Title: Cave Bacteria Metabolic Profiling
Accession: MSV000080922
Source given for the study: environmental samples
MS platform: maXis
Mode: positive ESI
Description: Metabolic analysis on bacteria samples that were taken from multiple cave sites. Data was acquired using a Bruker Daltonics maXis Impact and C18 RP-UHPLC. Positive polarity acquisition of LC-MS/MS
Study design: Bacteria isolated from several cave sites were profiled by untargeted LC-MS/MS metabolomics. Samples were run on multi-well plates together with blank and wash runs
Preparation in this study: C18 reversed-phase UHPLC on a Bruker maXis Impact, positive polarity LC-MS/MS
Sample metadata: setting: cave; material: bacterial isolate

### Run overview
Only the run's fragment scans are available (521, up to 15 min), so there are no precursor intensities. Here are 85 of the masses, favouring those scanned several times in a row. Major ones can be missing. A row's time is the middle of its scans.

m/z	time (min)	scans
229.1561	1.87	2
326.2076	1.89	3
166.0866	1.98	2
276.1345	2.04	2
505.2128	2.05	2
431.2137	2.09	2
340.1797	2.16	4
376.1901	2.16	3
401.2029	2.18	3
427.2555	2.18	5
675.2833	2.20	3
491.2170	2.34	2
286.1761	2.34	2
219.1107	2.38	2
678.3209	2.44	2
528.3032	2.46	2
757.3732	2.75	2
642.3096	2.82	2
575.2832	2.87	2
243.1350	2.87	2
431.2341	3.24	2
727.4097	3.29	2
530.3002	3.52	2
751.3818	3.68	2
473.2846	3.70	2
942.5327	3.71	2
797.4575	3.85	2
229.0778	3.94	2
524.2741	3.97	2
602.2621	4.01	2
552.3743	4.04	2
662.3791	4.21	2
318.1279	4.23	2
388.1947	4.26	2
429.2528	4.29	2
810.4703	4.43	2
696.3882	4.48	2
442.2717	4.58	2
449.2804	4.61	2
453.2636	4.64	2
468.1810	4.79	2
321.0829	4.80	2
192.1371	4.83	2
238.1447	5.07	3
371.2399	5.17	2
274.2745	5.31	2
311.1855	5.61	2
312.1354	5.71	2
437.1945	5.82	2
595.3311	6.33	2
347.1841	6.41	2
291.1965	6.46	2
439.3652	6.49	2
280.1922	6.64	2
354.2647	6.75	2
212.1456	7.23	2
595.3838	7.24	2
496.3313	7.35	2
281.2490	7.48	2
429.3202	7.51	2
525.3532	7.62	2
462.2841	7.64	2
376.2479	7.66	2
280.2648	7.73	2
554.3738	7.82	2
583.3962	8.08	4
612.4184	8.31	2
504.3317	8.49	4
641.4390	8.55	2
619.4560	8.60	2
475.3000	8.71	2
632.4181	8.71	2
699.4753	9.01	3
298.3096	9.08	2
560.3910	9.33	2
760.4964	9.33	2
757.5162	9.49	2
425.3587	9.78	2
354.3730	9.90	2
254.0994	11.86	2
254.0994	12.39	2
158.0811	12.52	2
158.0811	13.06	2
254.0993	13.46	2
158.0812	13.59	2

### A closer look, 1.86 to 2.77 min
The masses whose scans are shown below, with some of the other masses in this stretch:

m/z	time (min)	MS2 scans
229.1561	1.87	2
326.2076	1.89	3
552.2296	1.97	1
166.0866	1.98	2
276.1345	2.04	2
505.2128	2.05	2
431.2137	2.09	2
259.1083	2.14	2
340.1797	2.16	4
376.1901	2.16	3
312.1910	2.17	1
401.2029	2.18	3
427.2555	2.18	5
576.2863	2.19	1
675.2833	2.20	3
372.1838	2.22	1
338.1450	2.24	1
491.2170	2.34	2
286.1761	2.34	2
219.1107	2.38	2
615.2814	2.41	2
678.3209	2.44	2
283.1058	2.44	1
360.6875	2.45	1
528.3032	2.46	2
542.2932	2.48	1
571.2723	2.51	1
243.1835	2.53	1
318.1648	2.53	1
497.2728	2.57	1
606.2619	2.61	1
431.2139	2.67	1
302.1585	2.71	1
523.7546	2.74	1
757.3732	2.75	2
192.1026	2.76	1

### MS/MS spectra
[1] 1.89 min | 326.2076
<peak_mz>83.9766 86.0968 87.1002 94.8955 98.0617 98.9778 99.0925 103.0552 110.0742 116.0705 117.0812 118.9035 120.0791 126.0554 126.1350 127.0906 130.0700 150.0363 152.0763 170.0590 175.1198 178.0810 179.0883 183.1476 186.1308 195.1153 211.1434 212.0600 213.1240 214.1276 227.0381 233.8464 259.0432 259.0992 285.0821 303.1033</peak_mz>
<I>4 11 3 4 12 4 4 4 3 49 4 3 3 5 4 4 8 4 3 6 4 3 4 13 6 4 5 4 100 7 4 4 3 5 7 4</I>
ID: C16H28N3O4+; most likely C16H27N3O4 as [M+H]+. No structure assigned. (p = 0.91).
Annotated peaks:
  86.0968 = C5H12N+
  98.0617 = C5H8NO+
  116.0705 = C5H10NO2+
  126.0554 = C6H8NO2+
  170.0590 = C11H8NO+
  183.1476 = C10H19N2O+
  195.1153 = C15H15+
  211.1434 = C11H19N2O2+
  213.1240 = C10H17N2O3+
Candidates for C16H27N3O4 [M+H]+, with the chance of each:
  37% Ile-Pro-Pro, CCC(C)C(N)C(=O)N1CCCC1C(=O)N1CCCC1C(=O)O
  33% Leu-Pro-Pro, CC(C)CC(N)C(=O)N1CCCC1C(=O)N1CCCC1C(=O)O
  30% not listed

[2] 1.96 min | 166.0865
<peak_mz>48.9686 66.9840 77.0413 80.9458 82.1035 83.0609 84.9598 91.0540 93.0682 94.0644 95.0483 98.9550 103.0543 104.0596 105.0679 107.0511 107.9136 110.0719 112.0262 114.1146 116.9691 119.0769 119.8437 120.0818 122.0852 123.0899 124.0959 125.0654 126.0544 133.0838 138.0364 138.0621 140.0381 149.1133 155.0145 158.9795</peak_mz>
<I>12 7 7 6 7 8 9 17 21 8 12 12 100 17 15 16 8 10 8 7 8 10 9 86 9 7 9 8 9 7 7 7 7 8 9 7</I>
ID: C9H12NO2+; most likely C9H11NO2 as [M+H]+. No structure assigned. (p = 0.91).
Annotated peaks:
  91.0540 = C7H7+
  93.0682 = C7H9+
  94.0644 = C6H8N+
  95.0483 = C6H7O+
  103.0543 = C8H7+
  107.0511 = C7H7O+
  120.0818 = C8H10N+
  126.0544 = C6H8NO2+
Candidates for C9H11NO2 [M+H]+, with the chance of each:
  25% Phenylalanine, NC(Cc1ccccc1)C(=O)O
  75% not listed

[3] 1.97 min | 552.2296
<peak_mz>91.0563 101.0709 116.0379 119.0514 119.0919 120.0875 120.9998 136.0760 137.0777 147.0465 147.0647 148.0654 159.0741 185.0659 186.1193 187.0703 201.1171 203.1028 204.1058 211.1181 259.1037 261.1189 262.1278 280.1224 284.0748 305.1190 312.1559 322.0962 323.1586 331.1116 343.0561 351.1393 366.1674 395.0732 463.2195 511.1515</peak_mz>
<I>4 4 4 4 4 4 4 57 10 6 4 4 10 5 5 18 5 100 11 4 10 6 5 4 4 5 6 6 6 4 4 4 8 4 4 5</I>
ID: C24H34N5O10+; most likely C24H33N5O10 as [M+H]+. No structure assigned. (p = 0.92). Class: Polypeptides.
Annotated peaks:
  101.0709 = C4H9N2O+
  136.0760 = C8H10NO+
  187.0703 = C7H11N2O4+
  203.1028 = C8H15N2O4+
  261.1189 = C9H17N4O5+
  305.1190 = C8H21N2O10+
  343.0561 = C11H11N4O9+
  351.1393 = C13H23N2O9+
  463.2195 = C22H31N4O7+
Candidates for C24H33N5O10 [M+H]+, with the chance of each:
  54% CC(NC(=O)C(N)CC(=O)O)C(=O)NC(Cc1ccc(O)cc1)C(=O)N1CCCC1C(=O)NC(CO)C(=O)O
  46% not listed

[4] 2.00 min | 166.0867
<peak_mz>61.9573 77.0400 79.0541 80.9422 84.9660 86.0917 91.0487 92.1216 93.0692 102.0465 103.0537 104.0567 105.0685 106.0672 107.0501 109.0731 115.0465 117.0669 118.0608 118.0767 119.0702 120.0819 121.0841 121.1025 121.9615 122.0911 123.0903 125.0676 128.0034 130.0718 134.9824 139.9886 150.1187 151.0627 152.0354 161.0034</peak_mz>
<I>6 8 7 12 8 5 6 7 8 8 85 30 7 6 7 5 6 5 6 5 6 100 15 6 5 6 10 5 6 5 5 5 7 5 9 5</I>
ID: C9H12NO2+; most likely C9H11NO2 as [M+H]+. No structure assigned. (p = 0.91).
Annotated peaks:
  77.0400 = C6H5+
  79.0541 = C6H7+
  93.0692 = C7H9+
  103.0537 = C8H7+
  105.0685 = C8H9+
  107.0501 = C7H7O+
  120.0819 = C8H10N+
Candidates for C9H11NO2 [M+H]+, with the chance of each:
  10% Phenylalanine, NC(Cc1ccccc1)C(=O)O
  90% not listed

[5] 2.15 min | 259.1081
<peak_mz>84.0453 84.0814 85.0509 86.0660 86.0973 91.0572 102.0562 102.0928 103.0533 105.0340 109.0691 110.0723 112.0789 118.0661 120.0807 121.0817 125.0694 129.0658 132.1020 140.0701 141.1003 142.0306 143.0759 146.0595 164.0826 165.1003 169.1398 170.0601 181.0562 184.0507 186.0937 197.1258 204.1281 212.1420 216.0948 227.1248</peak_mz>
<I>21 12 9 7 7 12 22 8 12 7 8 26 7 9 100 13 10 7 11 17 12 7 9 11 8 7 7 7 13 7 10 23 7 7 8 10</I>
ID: The ion is C14H15N2O3+. This ion alone may not settle the call. (p = 0.91).
Annotated peaks:
  84.0453 = C4H6NO+
  84.0814 = C5H10N+
  102.0562 = C4H8NO2+
  103.0533 = C8H7+
  105.0340 = C7H5O+
  118.0661 = C8H8N+
  120.0807 = C8H10N+
  125.0694 = C6H9N2O+
  129.0658 = C5H9N2O2+
  140.0701 = C7H10NO2+
  146.0595 = C9H8NO+
  170.0601 = C11H8NO+
  186.0937 = C12H12NO+

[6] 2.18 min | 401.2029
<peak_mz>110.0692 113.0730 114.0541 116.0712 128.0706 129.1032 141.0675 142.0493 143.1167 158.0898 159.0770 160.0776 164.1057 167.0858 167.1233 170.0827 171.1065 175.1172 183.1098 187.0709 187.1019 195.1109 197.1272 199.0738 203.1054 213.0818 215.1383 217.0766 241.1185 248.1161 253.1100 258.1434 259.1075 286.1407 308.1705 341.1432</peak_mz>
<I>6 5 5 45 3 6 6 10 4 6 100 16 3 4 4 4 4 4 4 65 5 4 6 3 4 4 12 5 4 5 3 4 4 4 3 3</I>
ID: C17H29N4O7+; most likely C17H28N4O7 as [M+H]+. No structure assigned. (p = 0.96).
Annotated peaks:
  114.0541 = C5H8NO2+
  116.0712 = C5H10NO2+
  129.1032 = C6H13N2O+
  141.0675 = C6H9N2O2+
  142.0493 = C6H8NO3+
  143.1167 = C7H15N2O+
  159.0770 = C6H11N2O3+
  187.0709 = C7H11N2O4+
  197.1272 = C10H17N2O2+
  215.1383 = C10H19N2O3+
  241.1185 = C11H17N2O4+
  258.1434 = C11H20N3O4+
  259.1075 = C14H15N2O3+
  286.1407 = C12H20N3O5+

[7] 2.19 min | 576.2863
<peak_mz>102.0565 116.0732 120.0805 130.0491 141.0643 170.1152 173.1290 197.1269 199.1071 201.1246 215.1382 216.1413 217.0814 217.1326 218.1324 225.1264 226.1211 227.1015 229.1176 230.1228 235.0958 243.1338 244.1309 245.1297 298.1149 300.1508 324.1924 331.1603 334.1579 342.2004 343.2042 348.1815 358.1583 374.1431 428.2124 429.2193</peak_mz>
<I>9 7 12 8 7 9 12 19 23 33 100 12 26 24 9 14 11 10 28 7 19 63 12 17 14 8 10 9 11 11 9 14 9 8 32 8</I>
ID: C24H42N5O11+; most likely C24H41N5O11 as [M+H]+. No structure assigned. (p = 0.95).
Annotated peaks:
  102.0565 = C4H8NO2+
  120.0805 = C8H10N+
  130.0491 = C5H8NO3+
  173.1290 = C8H17N2O2+
  199.1071 = C9H15N2O3+
  201.1246 = C9H17N2O3+
  215.1382 = C10H19N2O3+
  217.0814 = C8H13N2O5+
  217.1326 = C13H17N2O+
  225.1264 = C16H17O+
  227.1015 = C10H15N2O4+
  229.1176 = C10H17N2O4+
  243.1338 = C11H19N2O4+
  245.1297 = C14H17N2O2+
  343.2042 = C13H31N2O8+
  348.1815 = C19H26NO5+

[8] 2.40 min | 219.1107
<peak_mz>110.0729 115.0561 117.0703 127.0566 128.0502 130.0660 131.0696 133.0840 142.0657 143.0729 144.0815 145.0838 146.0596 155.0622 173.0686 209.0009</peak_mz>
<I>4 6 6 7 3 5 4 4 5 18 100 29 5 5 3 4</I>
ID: Best ion formula, uncertain: C12H15N2O2+. A better scan would help confirm this. (p = 0.65).
Annotated peaks:
  115.0561 = C9H7+
  117.0703 = C9H9+
  130.0660 = C9H8N+
  142.0657 = C10H8N+
  144.0815 = C10H10N+
  146.0596 = C9H8NO+
  155.0622 = C10H7N2+

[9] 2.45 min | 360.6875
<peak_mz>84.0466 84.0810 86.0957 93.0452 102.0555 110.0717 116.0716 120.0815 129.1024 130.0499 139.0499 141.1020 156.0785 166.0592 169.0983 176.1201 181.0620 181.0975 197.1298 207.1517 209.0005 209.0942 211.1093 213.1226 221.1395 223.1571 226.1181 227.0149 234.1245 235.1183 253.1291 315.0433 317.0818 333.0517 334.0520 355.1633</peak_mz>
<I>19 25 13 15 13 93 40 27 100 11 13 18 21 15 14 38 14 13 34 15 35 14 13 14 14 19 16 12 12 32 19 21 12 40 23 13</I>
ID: By mass alone: 116.0716 C5H10NO2+, 102.0555 C4H8NO2+, 86.0957 C5H12N+, 84.0810 C5H10N+.

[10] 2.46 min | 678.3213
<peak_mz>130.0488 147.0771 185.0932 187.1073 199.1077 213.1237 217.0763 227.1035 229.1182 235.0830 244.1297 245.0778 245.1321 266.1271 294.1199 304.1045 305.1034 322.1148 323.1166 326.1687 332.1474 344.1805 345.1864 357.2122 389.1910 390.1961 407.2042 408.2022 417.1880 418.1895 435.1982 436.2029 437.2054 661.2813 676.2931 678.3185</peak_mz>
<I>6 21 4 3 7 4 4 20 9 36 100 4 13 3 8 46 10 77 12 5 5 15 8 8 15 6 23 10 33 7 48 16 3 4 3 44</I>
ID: Best ion formula, uncertain: C29H44N9O10+. (p = 0.61).
Annotated peaks:
  147.0771 = C5H11N2O3+
  185.0932 = C8H13N2O3+
  199.1077 = C9H15N2O3+
  678.3185 = precursor

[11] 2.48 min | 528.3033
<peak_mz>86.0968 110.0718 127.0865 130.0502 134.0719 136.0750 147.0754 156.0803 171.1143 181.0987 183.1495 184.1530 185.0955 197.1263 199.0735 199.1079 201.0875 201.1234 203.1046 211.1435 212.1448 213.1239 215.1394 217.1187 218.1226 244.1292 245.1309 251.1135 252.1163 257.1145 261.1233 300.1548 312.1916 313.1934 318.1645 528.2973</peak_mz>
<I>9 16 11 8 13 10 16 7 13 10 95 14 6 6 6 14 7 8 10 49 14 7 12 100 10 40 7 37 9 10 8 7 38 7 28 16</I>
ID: C24H42N5O8+; most likely C24H41N5O8 as [M+H]+. No structure assigned. (p = 0.90).
Annotated peaks:
  86.0968 = C5H12N+
  110.0718 = C5H8N3+
  127.0865 = C6H11N2O+
  130.0502 = C5H8NO3+
  134.0719 = C7H8N3+
  136.0750 = C8H10NO+
  147.0754 = C5H11N2O3+
  156.0803 = C11H10N+
  171.1143 = C8H15N2O2+
  181.0987 = C9H13N2O2+
  183.1495 = C10H19N2O+
  185.0955 = C13H13O+
  199.1079 = C9H15N2O3+
  201.0875 = C8H13N2O4+
  201.1234 = C9H17N2O3+
  211.1435 = C11H19N2O2+
  213.1239 = C10H17N2O3+
  215.1394 = C10H19N2O3+
  217.1187 = C9H17N2O4+
  244.1292 = C10H18N3O4+
  261.1233 = C14H17N2O3+
  528.2973 = precursor

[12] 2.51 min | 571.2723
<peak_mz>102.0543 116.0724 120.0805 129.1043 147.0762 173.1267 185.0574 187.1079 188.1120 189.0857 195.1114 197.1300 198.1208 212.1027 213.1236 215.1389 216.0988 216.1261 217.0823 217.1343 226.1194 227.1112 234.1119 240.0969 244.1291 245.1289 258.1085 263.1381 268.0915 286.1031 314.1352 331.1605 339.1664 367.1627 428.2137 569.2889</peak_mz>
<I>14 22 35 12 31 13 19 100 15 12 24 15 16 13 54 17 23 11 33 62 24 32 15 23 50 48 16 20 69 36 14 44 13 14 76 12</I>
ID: C24H39N6O10+; most likely C24H38N6O10 as [M+H]+. No structure assigned. A better scan would help confirm this. (p = 0.73).
Annotated peaks:
  102.0543 = C4H8NO2+
  116.0724 = C5H10NO2+
  120.0805 = C8H10N+
  147.0762 = C5H11N2O3+
  187.1079 = C8H15N2O3+
  197.1300 = C10H17N2O2+
  212.1027 = C9H14N3O3+
  213.1236 = C10H17N2O3+
  215.1389 = C10H19N2O3+
  216.0988 = C8H14N3O4+
  217.1343 = C13H17N2O+
  226.1194 = C10H16N3O3+
  234.1119 = C13H16NO3+
  244.1291 = C10H18N3O4+
  245.1289 = C14H17N2O2+
  258.1085 = C10H16N3O5+
  286.1031 = C11H16N3O6+

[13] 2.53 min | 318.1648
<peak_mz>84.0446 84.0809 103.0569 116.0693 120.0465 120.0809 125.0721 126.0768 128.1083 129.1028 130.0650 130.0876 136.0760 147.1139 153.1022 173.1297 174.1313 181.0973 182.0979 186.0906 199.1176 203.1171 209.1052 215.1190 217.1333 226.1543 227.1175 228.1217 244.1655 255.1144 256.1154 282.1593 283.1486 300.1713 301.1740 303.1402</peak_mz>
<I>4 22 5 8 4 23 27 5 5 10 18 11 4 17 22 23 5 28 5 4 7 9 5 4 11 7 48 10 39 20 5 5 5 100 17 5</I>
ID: C13H24N3O6+; most likely C13H23N3O6 as [M+H]+. No structure assigned. A better scan would help confirm this. (p = 0.71).
Annotated peaks:
  84.0446 = C4H6NO+
  84.0809 = C5H10N+
  116.0693 = C5H10NO2+
  120.0809 = C8H10N+
  125.0721 = C6H9N2O+
  128.1083 = C7H14NO+
  129.1028 = C6H13N2O+
  130.0650 = C9H8N+
  130.0876 = C6H12NO2+
  136.0760 = C8H10NO+
  147.1139 = C6H15N2O2+
  153.1022 = C8H13N2O+
  173.1297 = C8H17N2O2+
  181.0973 = C9H13N2O2+
  186.0906 = C12H12NO+
  203.1171 = C12H15N2O+
  226.1543 = C11H20N3O2+
  244.1655 = C11H22N3O3+

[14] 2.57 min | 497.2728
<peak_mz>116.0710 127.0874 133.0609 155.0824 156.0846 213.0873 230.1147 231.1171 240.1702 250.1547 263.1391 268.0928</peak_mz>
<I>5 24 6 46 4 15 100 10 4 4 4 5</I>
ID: Tentatively CCC(C)C(NC(=O)C1CCCN1C(=O)CN)C(=O)N1CCCC1C(=O)NC(CC(N)=O)C(=O)O or a related isomer (C22H36N6O7, [M+H]+). (p = 0.52).
Annotated peaks:
  116.0710 = C5H10NO2+
  127.0874 = C6H11N2O+
  133.0609 = C4H9N2O3+
  155.0824 = C7H11N2O2+
  230.1147 = C9H16N3O4+
  240.1702 = C12H22N3O2+
  263.1391 = C14H19N2O3+
  268.0928 = C11H14N3O5+

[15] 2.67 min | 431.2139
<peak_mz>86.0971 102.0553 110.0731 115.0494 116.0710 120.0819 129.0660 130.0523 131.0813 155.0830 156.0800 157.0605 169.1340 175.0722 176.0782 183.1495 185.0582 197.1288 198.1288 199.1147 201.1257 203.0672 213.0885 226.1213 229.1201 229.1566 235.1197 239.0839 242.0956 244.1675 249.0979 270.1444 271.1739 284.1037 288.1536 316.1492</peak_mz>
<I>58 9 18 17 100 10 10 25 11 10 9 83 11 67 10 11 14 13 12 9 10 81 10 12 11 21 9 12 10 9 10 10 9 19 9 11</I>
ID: C18H31N4O8+; most likely C18H30N4O8 as [M+H]+. No structure assigned. (p = 0.95).
Annotated peaks:
  86.0971 = C5H12N+
  102.0553 = C4H8NO2+
  115.0494 = C4H7N2O2+
  116.0710 = C5H10NO2+
  120.0819 = C8H10N+
  129.0660 = C5H9N2O2+
  131.0813 = C5H11N2O2+
  155.0830 = C7H11N2O2+
  156.0800 = C11H10N+
  157.0605 = C6H9N2O3+
  169.1340 = C9H17N2O+
  175.0722 = C6H11N2O4+
  183.1495 = C10H19N2O+
  197.1288 = C10H17N2O2+
  198.1288 = C14H16N+
  203.0672 = C7H11N2O5+
  213.0885 = C9H13N2O4+
  242.0956 = C6H16N3O7+
  249.0979 = C10H17O7+
  270.1444 = C12H20N3O4+
  271.1739 = C12H23N4O3+
  284.1037 = C15H14N3O3+
  288.1536 = C12H22N3O5+
  316.1492 = C13H22N3O6+

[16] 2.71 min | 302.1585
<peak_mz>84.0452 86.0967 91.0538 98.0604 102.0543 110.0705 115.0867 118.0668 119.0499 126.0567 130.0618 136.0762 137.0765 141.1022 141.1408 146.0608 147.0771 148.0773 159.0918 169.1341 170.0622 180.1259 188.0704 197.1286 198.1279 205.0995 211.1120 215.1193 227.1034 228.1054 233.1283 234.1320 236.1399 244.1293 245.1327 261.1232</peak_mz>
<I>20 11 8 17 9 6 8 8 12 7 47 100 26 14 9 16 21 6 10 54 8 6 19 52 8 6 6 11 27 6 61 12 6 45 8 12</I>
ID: By mass alone: 126.0567 C6H8NO2+, 115.0867 C5H11N2O+, 102.0543 C4H8NO2+, 86.0967 C5H12N+, 84.0452 C4H6NO+.

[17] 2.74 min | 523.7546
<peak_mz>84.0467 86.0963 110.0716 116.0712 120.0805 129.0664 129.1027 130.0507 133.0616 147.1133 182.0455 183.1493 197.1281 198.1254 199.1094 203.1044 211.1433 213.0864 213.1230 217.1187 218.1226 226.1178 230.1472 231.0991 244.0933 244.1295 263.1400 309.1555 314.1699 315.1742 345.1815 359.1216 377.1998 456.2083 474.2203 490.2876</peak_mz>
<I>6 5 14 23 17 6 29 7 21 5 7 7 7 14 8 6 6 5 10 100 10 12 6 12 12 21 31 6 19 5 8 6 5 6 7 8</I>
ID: By mass alone: 116.0712 C5H10NO2+, 86.0963 C5H12N+.

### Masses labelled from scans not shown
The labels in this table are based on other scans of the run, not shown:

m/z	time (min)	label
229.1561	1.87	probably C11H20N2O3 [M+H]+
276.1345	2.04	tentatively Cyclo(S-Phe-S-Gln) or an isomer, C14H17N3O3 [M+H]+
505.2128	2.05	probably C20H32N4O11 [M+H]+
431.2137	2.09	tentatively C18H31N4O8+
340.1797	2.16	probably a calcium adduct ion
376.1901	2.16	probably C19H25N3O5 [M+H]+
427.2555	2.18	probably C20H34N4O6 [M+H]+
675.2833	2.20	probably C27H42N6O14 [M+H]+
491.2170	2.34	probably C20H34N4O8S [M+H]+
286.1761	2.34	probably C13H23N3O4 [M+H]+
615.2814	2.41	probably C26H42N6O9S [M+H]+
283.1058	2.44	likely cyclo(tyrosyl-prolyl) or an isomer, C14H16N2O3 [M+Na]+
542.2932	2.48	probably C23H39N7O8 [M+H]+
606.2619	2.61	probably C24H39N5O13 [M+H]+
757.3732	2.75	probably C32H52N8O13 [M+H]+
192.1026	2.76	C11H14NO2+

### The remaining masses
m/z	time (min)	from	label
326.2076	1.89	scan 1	probably C16H27N3O4 [M+H]+
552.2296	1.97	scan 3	probably C24H33N5O10 [M+H]+
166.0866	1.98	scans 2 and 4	probably C9H11NO2 [M+H]+
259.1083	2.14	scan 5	probably C14H15N2O3+
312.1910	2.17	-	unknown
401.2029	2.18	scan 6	probably C17H28N4O7 [M+H]+
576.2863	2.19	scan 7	probably C24H41N5O11 [M+H]+
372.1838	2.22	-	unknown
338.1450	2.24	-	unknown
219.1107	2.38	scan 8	tentatively C12H15N2O2+
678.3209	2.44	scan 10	tentatively C29H44N9O10+
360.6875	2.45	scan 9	unknown
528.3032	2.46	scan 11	probably C24H41N5O8 [M+H]+
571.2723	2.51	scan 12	probably C24H38N6O10 [M+H]+
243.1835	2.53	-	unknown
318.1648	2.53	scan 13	probably C13H23N3O6 [M+H]+
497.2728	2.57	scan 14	tentatively CCC(C)C(NC(=O)C1CCCN1C(=O)CN)C(=O)N1CCCC1C(=O)NC(CC(N)=O)C(=O)O or an isomer, C22H36N6O7 [M+H]+
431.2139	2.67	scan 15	probably C18H30N4O8 [M+H]+
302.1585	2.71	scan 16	unknown
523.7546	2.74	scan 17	unknown